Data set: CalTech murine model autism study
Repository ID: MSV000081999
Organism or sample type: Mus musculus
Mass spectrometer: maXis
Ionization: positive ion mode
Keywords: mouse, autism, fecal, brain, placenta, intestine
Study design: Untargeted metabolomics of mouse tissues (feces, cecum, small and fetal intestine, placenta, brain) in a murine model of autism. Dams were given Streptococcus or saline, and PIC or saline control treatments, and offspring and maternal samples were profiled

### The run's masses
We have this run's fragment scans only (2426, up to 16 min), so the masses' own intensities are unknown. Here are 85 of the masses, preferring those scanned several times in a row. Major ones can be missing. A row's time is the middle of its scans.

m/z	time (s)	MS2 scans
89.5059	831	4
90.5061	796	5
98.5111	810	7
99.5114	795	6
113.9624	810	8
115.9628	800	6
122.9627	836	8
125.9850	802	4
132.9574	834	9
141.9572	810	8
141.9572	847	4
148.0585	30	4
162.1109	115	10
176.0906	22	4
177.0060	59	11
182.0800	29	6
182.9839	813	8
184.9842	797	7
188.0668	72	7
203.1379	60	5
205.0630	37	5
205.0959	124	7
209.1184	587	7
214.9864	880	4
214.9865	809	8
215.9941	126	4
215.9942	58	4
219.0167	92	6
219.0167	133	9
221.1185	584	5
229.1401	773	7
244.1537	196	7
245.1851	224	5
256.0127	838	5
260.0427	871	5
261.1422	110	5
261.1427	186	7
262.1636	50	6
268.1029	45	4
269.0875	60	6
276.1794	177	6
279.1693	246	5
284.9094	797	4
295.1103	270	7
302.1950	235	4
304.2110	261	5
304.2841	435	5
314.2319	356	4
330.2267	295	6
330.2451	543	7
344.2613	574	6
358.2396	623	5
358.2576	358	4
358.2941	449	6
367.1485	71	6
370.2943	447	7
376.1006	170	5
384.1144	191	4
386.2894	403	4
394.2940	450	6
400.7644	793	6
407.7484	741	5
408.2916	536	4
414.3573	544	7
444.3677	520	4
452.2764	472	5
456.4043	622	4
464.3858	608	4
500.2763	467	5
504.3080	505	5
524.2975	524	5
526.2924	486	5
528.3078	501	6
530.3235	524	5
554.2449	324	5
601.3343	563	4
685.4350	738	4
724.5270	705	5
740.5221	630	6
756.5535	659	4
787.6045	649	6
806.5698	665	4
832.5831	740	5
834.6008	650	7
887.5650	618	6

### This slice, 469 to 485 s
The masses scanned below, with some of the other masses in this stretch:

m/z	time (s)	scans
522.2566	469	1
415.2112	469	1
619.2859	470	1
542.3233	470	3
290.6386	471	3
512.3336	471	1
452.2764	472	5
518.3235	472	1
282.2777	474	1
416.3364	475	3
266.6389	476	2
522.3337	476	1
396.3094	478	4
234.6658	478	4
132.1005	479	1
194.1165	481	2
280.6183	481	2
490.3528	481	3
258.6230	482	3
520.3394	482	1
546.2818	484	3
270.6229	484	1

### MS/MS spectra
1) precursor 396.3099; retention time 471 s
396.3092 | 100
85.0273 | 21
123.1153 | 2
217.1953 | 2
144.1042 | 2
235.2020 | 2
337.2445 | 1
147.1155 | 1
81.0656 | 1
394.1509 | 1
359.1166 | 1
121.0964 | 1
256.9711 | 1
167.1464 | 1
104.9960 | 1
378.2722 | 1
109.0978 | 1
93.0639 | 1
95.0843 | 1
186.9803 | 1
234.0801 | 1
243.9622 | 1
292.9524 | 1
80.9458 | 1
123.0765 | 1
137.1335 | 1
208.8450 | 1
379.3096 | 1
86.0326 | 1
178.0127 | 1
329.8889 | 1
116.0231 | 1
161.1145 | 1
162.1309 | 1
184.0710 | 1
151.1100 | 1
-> Tentative composition C23H42NO4+. A better scan would help confirm this. Estimated probability 0.90.
Annotated peaks: m/z 85.0273 C4H5O2+; m/z 123.1153 C9H15+; m/z 147.1155 C11H15+; m/z 217.1953 C16H25+; m/z 396.3092 C23H42NO4+ precursor

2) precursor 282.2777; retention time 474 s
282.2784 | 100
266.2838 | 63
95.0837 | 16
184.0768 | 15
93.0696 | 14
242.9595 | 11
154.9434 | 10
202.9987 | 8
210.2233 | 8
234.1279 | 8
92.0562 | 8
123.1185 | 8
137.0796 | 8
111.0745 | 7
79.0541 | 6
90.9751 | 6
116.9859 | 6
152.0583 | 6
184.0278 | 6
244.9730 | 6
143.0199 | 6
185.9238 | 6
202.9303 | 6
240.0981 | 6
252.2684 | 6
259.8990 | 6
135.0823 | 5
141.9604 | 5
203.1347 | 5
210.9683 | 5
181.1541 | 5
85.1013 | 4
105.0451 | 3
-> Tentative composition C18H36NO+.

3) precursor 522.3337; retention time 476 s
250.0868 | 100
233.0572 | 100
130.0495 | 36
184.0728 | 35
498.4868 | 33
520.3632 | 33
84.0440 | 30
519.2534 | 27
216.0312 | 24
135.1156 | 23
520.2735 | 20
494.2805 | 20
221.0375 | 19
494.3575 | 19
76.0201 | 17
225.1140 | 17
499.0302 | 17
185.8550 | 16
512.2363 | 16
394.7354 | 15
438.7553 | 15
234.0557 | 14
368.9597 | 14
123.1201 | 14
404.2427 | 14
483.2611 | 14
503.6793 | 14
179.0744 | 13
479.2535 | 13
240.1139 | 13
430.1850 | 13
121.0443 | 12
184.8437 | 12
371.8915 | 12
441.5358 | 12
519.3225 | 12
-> By mass alone: 135.1156 C10H15+, 130.0495 C5H8NO3+, 84.0440 C4H6NO+. Formula: undetermined. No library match.

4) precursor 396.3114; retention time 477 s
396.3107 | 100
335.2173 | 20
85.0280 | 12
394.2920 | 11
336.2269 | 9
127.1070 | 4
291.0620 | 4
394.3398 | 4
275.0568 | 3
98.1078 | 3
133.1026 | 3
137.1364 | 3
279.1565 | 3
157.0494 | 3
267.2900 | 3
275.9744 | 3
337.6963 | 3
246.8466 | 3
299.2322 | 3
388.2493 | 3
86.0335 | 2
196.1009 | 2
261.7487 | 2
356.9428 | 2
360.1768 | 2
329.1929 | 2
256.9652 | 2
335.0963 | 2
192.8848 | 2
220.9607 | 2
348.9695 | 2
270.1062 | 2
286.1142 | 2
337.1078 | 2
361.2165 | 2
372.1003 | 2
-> Tentative composition C23H42NO4+. A better scan would help confirm this.

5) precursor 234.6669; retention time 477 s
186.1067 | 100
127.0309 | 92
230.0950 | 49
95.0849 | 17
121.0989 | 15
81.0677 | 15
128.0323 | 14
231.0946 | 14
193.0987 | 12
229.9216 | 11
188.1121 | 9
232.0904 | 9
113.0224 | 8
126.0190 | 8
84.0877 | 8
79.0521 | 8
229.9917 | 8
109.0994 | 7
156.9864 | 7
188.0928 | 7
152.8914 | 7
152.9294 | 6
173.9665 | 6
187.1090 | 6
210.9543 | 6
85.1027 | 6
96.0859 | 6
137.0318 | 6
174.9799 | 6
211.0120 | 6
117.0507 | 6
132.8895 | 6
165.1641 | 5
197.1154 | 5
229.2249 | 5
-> Formula: undetermined. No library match.

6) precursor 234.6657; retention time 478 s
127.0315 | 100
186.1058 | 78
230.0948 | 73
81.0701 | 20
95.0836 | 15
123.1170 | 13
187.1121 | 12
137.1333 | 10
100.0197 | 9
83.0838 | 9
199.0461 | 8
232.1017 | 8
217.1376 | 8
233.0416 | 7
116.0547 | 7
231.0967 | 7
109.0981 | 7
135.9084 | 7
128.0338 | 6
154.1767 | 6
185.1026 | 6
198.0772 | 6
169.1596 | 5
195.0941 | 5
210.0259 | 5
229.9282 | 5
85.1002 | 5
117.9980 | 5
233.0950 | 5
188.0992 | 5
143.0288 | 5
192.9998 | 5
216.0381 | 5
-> Formula: undetermined. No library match.

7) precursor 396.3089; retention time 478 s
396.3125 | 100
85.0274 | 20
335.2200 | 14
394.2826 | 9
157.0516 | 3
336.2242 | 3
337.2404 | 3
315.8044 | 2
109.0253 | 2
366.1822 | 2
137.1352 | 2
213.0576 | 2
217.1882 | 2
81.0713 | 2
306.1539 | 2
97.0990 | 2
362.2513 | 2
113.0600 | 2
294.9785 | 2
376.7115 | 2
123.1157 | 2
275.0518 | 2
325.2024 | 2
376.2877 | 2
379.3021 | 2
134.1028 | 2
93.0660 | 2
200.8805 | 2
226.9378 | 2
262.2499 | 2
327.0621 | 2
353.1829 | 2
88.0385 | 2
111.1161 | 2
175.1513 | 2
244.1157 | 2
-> By mass alone: 123.1157 C9H15+, 113.0600 C6H9O2+, 111.1161 C8H15+, 88.0385 C3H6NO2+, 85.0274 C4H5O2+. Formula: undetermined. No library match.

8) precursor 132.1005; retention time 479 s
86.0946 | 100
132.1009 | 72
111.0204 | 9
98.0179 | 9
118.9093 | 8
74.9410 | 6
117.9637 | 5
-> Tentative composition C6H14NO2+. A better scan would help confirm this.

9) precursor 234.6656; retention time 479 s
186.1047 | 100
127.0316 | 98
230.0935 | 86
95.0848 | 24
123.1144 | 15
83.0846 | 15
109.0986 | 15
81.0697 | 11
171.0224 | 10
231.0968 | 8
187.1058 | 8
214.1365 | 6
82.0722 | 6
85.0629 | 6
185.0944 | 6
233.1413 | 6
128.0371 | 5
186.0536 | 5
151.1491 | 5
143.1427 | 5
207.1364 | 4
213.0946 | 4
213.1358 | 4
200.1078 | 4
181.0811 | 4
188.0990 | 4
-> Formula: undetermined. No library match.

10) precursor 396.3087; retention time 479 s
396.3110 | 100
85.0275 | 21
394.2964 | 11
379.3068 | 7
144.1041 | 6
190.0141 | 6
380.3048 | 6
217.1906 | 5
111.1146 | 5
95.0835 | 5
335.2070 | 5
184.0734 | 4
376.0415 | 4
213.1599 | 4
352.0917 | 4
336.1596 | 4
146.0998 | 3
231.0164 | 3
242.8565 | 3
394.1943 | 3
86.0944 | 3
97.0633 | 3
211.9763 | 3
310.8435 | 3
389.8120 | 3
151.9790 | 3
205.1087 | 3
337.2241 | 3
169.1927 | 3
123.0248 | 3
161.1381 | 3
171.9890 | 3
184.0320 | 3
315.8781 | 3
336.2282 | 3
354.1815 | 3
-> Tentative composition C23H42NO4+. A better scan would help confirm this.

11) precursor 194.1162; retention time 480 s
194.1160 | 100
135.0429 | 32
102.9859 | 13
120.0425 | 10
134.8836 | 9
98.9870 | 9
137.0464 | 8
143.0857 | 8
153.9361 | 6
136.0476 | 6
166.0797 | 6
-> Likely formula C11H15NO2 ([M+H]+, ion C11H16NO2+).

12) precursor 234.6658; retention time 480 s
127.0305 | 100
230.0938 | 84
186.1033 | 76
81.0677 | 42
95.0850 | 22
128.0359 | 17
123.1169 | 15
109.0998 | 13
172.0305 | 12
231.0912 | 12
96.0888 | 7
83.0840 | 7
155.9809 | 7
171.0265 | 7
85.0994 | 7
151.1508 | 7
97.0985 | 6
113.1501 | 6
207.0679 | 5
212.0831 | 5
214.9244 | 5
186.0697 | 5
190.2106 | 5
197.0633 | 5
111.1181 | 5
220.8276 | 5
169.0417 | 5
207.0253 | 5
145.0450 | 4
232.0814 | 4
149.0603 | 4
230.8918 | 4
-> Formula: undetermined. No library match.

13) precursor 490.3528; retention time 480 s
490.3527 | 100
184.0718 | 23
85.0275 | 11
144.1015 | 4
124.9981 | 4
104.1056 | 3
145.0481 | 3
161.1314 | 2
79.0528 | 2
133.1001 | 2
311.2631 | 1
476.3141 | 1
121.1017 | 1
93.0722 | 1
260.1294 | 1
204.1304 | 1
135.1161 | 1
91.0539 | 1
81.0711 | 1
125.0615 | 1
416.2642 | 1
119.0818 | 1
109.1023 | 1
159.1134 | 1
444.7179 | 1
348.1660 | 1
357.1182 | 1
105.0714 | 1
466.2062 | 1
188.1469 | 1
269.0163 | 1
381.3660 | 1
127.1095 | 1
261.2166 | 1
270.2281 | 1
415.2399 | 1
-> By mass alone: 161.1314 C12H17+, 144.1015 C7H14NO2+, 133.1001 C10H13+, 104.1056 C5H14NO+, 85.0275 C4H5O2+. Formula: undetermined. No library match.

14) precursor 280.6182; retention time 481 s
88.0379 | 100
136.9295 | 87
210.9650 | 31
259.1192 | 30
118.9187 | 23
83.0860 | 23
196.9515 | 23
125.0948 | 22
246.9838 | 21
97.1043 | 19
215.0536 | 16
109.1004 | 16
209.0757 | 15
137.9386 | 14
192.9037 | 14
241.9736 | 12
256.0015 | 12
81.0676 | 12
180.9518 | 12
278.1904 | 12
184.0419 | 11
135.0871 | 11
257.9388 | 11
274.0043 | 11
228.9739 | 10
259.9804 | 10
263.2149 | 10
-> Formula: undetermined. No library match.

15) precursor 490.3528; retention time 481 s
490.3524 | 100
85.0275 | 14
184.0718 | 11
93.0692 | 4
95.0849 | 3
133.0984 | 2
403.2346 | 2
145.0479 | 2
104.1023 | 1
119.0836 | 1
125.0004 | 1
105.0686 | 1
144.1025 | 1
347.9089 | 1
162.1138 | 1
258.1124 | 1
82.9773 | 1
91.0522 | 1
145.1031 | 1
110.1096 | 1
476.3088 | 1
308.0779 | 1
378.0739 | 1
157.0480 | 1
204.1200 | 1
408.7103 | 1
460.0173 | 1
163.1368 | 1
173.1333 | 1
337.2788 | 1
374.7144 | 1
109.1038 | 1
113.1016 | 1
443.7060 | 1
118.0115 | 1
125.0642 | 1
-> By mass alone: 95.0849 C7H11+, 93.0692 C7H9+, 85.0275 C4H5O2+. Formula: undetermined. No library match.

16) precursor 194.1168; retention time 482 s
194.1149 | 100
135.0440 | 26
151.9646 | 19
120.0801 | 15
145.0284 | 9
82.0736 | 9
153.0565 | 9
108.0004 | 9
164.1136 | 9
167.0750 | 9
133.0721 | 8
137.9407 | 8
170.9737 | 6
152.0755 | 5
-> Likely formula C11H15NO2 ([M+H]+, ion C11H16NO2+).

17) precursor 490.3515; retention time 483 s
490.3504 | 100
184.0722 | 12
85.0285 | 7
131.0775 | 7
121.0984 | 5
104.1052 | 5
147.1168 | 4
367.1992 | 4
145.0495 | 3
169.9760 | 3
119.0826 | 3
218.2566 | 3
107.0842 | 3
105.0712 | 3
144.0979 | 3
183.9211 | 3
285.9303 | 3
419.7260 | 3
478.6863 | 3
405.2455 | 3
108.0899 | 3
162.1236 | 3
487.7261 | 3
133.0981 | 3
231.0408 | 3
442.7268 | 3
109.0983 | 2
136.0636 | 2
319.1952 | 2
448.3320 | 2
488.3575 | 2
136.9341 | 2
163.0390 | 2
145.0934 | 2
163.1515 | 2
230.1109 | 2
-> By mass alone: 147.1168 C11H15+, 104.1052 C5H14NO+, 85.0285 C4H5O2+. Formula: undetermined. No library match.

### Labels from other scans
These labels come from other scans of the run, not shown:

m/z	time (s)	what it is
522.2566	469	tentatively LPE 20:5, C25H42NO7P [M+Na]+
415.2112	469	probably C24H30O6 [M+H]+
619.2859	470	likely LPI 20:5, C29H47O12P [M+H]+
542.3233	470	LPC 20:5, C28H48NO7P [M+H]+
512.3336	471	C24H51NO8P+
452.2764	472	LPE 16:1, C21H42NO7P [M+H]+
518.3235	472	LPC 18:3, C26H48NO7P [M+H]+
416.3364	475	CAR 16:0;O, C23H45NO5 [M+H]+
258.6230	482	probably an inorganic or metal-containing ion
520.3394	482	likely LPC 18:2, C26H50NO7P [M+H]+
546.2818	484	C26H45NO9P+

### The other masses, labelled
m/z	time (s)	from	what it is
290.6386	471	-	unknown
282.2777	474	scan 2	tentatively C18H36NO+
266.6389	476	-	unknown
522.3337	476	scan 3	unknown
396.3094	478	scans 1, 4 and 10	tentatively C23H42NO4+
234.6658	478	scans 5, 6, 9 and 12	unknown
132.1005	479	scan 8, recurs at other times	tentatively C6H14NO2+ (perhaps background, or a peak's tail)
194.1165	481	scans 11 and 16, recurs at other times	probably C11H15NO2 [M+H]+ (perhaps background, or a peak's tail)
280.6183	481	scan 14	unknown
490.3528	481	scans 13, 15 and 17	unknown
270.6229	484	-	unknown